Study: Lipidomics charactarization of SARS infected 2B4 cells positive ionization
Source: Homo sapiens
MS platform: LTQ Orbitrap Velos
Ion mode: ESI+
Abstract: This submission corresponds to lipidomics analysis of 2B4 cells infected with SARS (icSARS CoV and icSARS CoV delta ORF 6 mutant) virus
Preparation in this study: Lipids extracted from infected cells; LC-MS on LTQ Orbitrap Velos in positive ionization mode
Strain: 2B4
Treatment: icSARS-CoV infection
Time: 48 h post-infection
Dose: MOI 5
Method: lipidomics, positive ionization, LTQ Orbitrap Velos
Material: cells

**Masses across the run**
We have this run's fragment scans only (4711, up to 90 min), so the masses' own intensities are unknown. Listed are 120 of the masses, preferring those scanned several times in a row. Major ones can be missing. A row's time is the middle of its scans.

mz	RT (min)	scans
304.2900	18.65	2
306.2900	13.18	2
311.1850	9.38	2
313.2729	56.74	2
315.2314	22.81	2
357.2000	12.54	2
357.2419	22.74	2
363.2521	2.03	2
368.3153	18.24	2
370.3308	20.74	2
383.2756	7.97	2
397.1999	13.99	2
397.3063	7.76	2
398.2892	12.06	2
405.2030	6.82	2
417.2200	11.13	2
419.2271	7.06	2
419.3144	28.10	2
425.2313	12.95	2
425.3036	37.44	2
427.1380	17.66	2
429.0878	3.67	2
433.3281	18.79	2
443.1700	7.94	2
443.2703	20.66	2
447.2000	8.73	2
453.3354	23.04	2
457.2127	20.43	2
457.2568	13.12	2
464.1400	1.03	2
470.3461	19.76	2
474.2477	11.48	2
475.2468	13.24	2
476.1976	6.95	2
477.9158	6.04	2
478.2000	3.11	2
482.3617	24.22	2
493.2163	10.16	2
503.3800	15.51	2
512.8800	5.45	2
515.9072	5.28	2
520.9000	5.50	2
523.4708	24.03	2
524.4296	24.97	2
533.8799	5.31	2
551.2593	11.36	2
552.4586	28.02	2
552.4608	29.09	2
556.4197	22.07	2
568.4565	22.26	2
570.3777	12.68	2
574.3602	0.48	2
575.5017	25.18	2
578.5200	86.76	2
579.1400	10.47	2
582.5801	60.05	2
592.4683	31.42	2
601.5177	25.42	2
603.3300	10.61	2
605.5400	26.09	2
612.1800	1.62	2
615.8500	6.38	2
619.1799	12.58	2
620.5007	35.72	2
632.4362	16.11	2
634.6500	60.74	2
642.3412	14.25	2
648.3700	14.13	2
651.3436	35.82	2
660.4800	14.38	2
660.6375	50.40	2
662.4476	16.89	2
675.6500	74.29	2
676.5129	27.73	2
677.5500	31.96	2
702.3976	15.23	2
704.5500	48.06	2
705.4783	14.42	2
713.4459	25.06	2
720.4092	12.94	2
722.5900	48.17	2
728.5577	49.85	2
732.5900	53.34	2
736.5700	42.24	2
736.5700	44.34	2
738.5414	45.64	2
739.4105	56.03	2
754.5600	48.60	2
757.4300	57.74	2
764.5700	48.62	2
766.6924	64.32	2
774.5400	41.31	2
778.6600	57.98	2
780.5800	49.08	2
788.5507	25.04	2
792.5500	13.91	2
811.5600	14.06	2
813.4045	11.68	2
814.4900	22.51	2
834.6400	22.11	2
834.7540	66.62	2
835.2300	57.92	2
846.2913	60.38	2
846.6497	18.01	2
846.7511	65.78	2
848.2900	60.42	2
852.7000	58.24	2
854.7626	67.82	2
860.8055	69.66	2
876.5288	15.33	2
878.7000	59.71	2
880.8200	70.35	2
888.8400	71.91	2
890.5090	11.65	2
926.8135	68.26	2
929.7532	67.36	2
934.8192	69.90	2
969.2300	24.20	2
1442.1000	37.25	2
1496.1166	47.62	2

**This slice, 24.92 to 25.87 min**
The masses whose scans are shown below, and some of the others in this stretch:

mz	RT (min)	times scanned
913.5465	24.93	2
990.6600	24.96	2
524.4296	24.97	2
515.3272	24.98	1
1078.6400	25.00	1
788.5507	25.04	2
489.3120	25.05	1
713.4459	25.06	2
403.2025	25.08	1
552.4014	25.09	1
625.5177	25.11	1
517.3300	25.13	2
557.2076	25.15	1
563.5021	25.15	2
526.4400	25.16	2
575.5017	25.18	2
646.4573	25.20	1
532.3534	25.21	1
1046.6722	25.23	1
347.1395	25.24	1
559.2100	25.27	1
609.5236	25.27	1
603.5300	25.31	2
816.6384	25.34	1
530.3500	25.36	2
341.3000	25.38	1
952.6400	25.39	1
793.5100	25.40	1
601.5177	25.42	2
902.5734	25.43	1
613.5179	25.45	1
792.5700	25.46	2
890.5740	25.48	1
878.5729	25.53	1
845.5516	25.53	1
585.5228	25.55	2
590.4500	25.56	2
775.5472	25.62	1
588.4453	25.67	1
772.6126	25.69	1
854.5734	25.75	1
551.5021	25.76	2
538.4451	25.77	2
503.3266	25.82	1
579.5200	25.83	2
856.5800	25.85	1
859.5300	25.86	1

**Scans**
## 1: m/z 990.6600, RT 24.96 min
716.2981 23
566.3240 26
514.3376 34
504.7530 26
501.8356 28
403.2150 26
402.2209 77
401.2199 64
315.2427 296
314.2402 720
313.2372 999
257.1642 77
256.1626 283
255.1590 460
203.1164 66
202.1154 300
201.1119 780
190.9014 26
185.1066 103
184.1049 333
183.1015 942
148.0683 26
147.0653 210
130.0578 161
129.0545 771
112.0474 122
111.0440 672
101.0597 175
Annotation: Low-mass fragments fit 129.0545 C6H9O3+, 111.0440 C6H7O2+, 101.0597 C5H9O2+.

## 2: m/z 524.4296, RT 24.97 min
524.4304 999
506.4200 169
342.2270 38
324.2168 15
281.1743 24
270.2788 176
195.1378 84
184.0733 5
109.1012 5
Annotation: Best ion formula, uncertain: C31H58NO5+. Estimated probability 0.60.
Peak formulas, by exact mass: m/z 524.4304 C31H58NO5+ (precursor); m/z 506.4200 C31H56NO4+; m/z 342.2270 C18H32NO5+; m/z 324.2168 C18H30NO4+; m/z 281.1743 C16H25O4+; m/z 270.2788 C17H36NO+; m/z 195.1378 C12H19O2+

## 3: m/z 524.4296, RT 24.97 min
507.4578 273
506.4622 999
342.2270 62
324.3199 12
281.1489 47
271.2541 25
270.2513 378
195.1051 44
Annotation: Best ion formula, uncertain: C31H58NO5+. This scan alone may not settle the call. Much of the strong signal is not assigned to this ion.

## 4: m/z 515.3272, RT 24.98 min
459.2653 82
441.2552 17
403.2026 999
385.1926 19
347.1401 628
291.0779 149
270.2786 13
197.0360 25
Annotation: Ion C31H48O4P+, likely [M+H]+ of C31H47O4P; structure open. Estimated probability 0.84.
Peak formulas, by exact mass: m/z 459.2653 C27H40O4P+; m/z 403.2026 C23H32O4P+; m/z 347.1401 C19H24O4P+; m/z 291.0779 C15H16O4P+

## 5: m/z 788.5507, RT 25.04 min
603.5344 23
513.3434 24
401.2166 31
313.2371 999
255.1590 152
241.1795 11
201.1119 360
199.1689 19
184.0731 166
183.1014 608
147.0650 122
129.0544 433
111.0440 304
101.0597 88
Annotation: Ion C42H78NO12+, likely [M+NH4]+ of C42H74O12; structure open. Estimated probability 0.77.
Peak formulas, by exact mass: m/z 313.2371 C18H33O4+; m/z 255.1590 C14H23O4+; m/z 201.1119 C10H17O4+; m/z 183.1014 C10H15O3+; m/z 147.0650 C6H11O4+; m/z 129.0544 C6H9O3+; m/z 111.0440 C6H7O2+; m/z 101.0597 C5H9O2+

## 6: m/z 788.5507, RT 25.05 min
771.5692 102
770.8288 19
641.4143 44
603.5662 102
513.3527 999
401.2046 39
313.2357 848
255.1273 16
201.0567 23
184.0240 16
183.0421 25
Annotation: Best ion formula, uncertain: C42H78NO12+. This scan alone may not settle the call.

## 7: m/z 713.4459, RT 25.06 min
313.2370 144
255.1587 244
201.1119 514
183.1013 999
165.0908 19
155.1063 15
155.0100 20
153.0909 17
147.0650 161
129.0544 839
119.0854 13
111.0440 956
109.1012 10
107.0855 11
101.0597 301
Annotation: Best ion formula, uncertain: C38H65O12+. Estimated probability 0.64.
Ranked candidates for C38H64O12 [M+H]+: O=C1CCCCCCCCCCCCC(=O)OCCCCOC(=O)CCCCC(=O)OCCCCOC(=O)CCCCC(=O)OCCCCO1 (in silico): 0.12; none of these: 0.88
Peak formulas, by exact mass: m/z 313.2370 C18H33O4+; m/z 255.1587 C14H23O4+; m/z 201.1119 C10H17O4+; m/z 183.1013 C10H15O3+; m/z 147.0650 C6H11O4+; m/z 129.0544 C6H9O3+; m/z 111.0440 C6H7O2+; m/z 101.0597 C5H9O2+

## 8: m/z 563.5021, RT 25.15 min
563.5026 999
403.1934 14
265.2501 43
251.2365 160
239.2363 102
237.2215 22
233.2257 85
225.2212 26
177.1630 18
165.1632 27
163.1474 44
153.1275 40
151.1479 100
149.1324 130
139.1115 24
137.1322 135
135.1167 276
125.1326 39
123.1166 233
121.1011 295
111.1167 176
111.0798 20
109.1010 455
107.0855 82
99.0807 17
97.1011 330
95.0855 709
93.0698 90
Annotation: Composition C36H67O4+; not identified further. Estimated probability 0.99.
Peak formulas, by exact mass: m/z 563.5026 C36H67O4+ (precursor); m/z 251.2365 C17H31O+; m/z 239.2363 C16H31O+; m/z 233.2257 C17H29+; m/z 163.1474 C12H19+; m/z 153.1275 C10H17O+; m/z 151.1479 C11H19+; m/z 149.1324 C11H17+; m/z 137.1322 C10H17+; m/z 135.1167 C10H15+; m/z 125.1326 C9H17+; m/z 123.1166 C9H15+; m/z 121.1011 C9H13+; m/z 111.1167 C8H15+; m/z 109.1010 C8H13+; m/z 107.0855 C8H11+; m/z 97.1011 C7H13+; m/z 95.0855 C7H11+; m/z 93.0698 C7H9+

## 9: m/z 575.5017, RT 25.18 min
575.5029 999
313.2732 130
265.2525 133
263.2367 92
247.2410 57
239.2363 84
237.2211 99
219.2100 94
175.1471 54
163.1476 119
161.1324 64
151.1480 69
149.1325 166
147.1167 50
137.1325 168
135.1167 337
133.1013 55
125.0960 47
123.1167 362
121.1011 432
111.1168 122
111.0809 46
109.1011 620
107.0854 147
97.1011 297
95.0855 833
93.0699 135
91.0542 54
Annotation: Composition C37H67O4+; not identified further. Estimated probability 0.99.
Peak formulas, by exact mass: m/z 575.5029 C37H67O4+ (precursor); m/z 313.2732 C19H37O3+; m/z 265.2525 C18H33O+; m/z 263.2367 C18H31O+; m/z 247.2410 C18H31+; m/z 239.2363 C16H31O+; m/z 237.2211 C16H29O+; m/z 219.2100 C16H27+; m/z 175.1471 C13H19+; m/z 163.1476 C12H19+; m/z 161.1324 C12H17+; m/z 151.1480 C11H19+; m/z 149.1325 C11H17+; m/z 147.1167 C11H15+; m/z 137.1325 C10H17+; m/z 135.1167 C10H15+; m/z 133.1013 C10H13+; m/z 125.0960 C8H13O+; m/z 123.1167 C9H15+; m/z 121.1011 C9H13+; m/z 111.1168 C8H15+; m/z 111.0809 C7H11O+; m/z 109.1011 C8H13+; m/z 107.0854 C8H11+; m/z 97.1011 C7H13+; m/z 95.0855 C7H11+; m/z 93.0699 C7H9+; m/z 91.0542 C7H7+

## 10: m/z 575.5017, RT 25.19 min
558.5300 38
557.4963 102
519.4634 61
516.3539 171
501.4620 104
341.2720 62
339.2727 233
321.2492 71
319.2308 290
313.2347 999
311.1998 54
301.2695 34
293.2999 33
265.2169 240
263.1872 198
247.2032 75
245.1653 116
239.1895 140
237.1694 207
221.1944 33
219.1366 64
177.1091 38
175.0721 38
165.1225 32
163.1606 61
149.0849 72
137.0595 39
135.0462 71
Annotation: Composition C37H67O4+; not identified further. This scan alone may not settle the call.

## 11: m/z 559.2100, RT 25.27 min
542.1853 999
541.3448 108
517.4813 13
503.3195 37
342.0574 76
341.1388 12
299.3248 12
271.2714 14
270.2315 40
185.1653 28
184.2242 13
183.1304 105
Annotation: Precursor loses NH3 to 542.1853.

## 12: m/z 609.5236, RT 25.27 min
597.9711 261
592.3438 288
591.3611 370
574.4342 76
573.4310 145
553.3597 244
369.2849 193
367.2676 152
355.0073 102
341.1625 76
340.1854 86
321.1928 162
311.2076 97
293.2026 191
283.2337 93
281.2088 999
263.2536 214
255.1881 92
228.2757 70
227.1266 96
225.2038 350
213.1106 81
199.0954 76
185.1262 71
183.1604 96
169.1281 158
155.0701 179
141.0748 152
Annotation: Low-mass fragments fit 155.0701 C8H11O3+.

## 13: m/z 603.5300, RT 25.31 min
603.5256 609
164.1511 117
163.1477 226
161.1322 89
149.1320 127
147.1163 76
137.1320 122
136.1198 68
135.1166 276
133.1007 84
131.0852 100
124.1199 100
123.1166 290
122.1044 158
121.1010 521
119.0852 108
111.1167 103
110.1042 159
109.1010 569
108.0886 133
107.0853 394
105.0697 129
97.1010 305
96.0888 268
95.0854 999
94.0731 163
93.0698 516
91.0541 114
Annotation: Formula only (level 4): ion C39H71O4+; adduct uncertain.
Peak formulas, by exact mass: m/z 163.1477 C12H19+; m/z 161.1322 C12H17+; m/z 149.1320 C11H17+; m/z 147.1163 C11H15+; m/z 137.1320 C10H17+; m/z 135.1166 C10H15+; m/z 133.1007 C10H13+; m/z 131.0852 C10H11+; m/z 123.1166 C9H15+; m/z 121.1010 C9H13+; m/z 119.0852 C9H11+; m/z 111.1167 C8H15+; m/z 109.1010 C8H13+; m/z 107.0853 C8H11+; m/z 105.0697 C8H9+; m/z 97.1010 C7H13+; m/z 95.0854 C7H11+; m/z 93.0698 C7H9+; m/z 91.0541 C7H7+

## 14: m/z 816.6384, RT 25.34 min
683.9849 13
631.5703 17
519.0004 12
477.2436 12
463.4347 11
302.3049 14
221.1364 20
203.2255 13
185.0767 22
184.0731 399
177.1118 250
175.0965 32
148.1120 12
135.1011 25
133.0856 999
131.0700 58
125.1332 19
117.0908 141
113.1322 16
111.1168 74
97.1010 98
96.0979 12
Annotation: Low-mass fragments fit 133.0856 C6H13O3+, 131.0700 C6H11O3+, 117.0908 C6H13O2+, 111.1168 C8H15+, 97.1010 C7H13+. Possible markers: 133.0856 (polyethylene glycol unit).

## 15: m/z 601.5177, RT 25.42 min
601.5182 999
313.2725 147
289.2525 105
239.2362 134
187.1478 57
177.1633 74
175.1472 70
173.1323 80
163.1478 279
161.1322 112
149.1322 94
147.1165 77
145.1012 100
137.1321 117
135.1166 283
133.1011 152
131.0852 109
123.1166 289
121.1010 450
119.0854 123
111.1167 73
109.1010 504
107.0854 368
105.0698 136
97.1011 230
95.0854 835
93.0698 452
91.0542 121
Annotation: Ion C39H69O4+, likely [M+H-H2O]+ of C39H70O5; structure open. Estimated probability 0.96.
Peak formulas, by exact mass: m/z 601.5182 C39H69O4+ (precursor); m/z 313.2725 C19H37O3+; m/z 289.2525 C20H33O+; m/z 239.2362 C16H31O+; m/z 187.1478 C14H19+; m/z 177.1633 C13H21+; m/z 175.1472 C13H19+; m/z 173.1323 C13H17+; m/z 163.1478 C12H19+; m/z 161.1322 C12H17+; m/z 149.1322 C11H17+; m/z 147.1165 C11H15+; m/z 145.1012 C11H13+; m/z 137.1321 C10H17+; m/z 135.1166 C10H15+; m/z 133.1011 C10H13+; m/z 131.0852 C10H11+; m/z 123.1166 C9H15+; m/z 121.1010 C9H13+; m/z 119.0854 C9H11+; m/z 111.1167 C8H15+; m/z 109.1010 C8H13+; m/z 107.0854 C8H11+; m/z 105.0698 C8H9+; m/z 97.1011 C7H13+; m/z 95.0854 C7H11+; m/z 93.0698 C7H9+; m/z 91.0542 C7H7+

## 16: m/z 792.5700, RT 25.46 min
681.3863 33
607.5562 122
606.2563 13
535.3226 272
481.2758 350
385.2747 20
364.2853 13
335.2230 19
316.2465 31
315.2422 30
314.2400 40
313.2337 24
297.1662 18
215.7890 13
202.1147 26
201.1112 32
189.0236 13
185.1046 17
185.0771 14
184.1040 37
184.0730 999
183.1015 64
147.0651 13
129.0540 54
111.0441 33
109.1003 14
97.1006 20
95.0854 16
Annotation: Ion C42H83NO10P+, likely [M+H]+ of C42H82NO10P; structure open. Estimated probability 0.95. Class: Glycerophospholipids.
Peak formulas, by exact mass: m/z 184.0730 C5H15NO4P+; m/z 183.1015 C10H15O3+; m/z 129.0540 C6H9O3+

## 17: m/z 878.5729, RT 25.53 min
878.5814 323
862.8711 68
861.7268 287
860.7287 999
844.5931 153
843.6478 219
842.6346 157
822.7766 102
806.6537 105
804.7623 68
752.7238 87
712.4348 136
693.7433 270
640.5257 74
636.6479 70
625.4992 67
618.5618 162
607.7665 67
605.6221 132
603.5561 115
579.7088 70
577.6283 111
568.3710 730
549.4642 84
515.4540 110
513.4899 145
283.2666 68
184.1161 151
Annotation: Best ion formula, uncertain: C45H85NO13P+. Much of the strong signal is not assigned to this ion.

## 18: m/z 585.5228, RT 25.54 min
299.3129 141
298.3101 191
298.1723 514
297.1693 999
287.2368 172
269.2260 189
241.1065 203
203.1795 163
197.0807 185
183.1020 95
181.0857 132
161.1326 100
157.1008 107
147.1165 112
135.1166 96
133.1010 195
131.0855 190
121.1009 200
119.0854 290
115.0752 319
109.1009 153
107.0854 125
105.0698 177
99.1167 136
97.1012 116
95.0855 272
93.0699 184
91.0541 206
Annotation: Low-mass fragments fit 161.1326 C12H17+, 157.1008 C12H13+, 147.1165 C11H15+, 135.1166 C10H15+, 133.1010 C10H13+, 131.0855 C10H11+, 121.1009 C9H13+, 119.0854 C9H11+, 115.0752 C6H11O2+, 109.1009 C8H13+, 107.0854 C8H11+, 105.0698 C8H9+, 99.1167 C7H15+, 97.1012 C7H13+, 95.0855 C7H11+, 93.0699 C7H9+, 91.0541 C7H7+. Possible markers: 91.0541 (benzyl or tropylium).

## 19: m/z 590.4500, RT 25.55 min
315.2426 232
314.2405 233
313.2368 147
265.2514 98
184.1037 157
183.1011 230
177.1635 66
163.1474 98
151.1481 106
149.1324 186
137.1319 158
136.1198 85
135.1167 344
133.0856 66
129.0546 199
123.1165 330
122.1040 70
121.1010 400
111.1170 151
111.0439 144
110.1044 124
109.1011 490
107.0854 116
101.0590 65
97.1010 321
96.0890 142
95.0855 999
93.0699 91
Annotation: Low-mass fragments fit 163.1474 C12H19+, 151.1481 C11H19+, 149.1324 C11H17+, 137.1319 C10H17+, 135.1167 C10H15+, 133.0856 C6H13O3+, 129.0546 C6H9O3+, 123.1165 C9H15+, 121.1010 C9H13+, 111.1170 C8H15+, 111.0439 C6H7O2+, 109.1011 C8H13+, 107.0854 C8H11+, 97.1010 C7H13+, 95.0855 C7H11+, 93.0699 C7H9+.

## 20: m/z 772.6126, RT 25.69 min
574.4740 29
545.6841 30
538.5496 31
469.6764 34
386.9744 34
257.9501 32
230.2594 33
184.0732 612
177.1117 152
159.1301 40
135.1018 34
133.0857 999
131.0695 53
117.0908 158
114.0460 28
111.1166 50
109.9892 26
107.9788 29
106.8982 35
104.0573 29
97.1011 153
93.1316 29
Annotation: Low-mass fragments fit 133.0857 C6H13O3+, 117.0908 C6H13O2+, 97.1011 C7H13+. Possible markers: 133.0857 (polyethylene glycol unit).

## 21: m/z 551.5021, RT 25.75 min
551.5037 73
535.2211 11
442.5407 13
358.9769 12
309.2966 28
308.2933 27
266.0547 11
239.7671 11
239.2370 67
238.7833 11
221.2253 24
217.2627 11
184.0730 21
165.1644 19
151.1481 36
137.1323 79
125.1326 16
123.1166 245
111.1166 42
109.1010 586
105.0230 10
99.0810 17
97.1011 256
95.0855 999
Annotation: Composition C35H67O4+; not identified further. Estimated probability 1.00. Class: Glycerolipids.
Peak formulas, by exact mass: m/z 551.5037 C35H67O4+ (precursor); m/z 239.2370 C16H31O+; m/z 137.1323 C10H17+; m/z 123.1166 C9H15+; m/z 111.1166 C8H15+; m/z 109.1010 C8H13+; m/z 97.1011 C7H13+; m/z 95.0855 C7H11+

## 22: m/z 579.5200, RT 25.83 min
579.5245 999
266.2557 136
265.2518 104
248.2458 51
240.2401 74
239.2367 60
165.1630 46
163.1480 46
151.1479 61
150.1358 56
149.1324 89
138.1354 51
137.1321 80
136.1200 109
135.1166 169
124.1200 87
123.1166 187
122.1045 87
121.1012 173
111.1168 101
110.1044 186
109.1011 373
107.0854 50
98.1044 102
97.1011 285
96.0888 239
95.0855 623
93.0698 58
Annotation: Low-mass fragments fit 165.1630 C12H21+, 163.1480 C12H19+, 151.1479 C11H19+, 149.1324 C11H17+, 137.1321 C10H17+, 135.1166 C10H15+, 123.1166 C9H15+, 121.1012 C9H13+, 111.1168 C8H15+, 109.1011 C8H13+, 107.0854 C8H11+, 97.1011 C7H13+, 95.0855 C7H11+, 93.0698 C7H9+.

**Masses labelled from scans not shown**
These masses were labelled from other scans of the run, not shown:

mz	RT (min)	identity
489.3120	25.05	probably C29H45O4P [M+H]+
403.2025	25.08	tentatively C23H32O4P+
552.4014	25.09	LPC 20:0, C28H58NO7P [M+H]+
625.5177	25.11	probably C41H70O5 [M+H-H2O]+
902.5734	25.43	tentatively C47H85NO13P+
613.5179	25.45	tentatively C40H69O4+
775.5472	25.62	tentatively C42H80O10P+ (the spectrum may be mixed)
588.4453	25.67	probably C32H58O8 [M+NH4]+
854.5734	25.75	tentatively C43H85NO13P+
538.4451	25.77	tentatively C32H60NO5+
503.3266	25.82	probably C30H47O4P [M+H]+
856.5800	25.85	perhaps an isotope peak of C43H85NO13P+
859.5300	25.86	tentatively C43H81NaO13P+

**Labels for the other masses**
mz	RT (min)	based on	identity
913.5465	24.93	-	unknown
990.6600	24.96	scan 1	unknown
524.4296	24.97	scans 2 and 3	tentatively C31H58NO5+
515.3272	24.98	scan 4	probably C31H47O4P [M+H]+
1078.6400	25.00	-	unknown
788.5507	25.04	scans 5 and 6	probably C42H74O12 [M+NH4]+
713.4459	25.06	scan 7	tentatively C38H65O12+
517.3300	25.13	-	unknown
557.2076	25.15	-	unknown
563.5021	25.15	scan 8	C36H67O4+
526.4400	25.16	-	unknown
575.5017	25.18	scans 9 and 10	C37H67O4+
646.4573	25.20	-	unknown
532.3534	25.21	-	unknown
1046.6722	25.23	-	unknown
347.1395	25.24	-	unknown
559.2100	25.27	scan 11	unknown
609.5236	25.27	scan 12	unknown
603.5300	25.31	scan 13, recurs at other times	C39H71O4+ (perhaps background, or a peak's tail)
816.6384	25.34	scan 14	unknown
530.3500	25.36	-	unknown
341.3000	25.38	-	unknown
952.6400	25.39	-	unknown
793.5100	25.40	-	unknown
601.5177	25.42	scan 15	probably C39H70O5 [M+H-H2O]+
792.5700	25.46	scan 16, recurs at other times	probably C42H82NO10P [M+H]+ (perhaps background, or a peak's tail)
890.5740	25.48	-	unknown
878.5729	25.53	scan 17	tentatively C45H85NO13P+ (the spectrum may be mixed)
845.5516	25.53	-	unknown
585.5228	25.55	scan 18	unknown
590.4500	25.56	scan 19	unknown
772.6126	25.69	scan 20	unknown
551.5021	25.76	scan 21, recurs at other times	C35H67O4+ (perhaps background, or a peak's tail)
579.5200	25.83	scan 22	unknown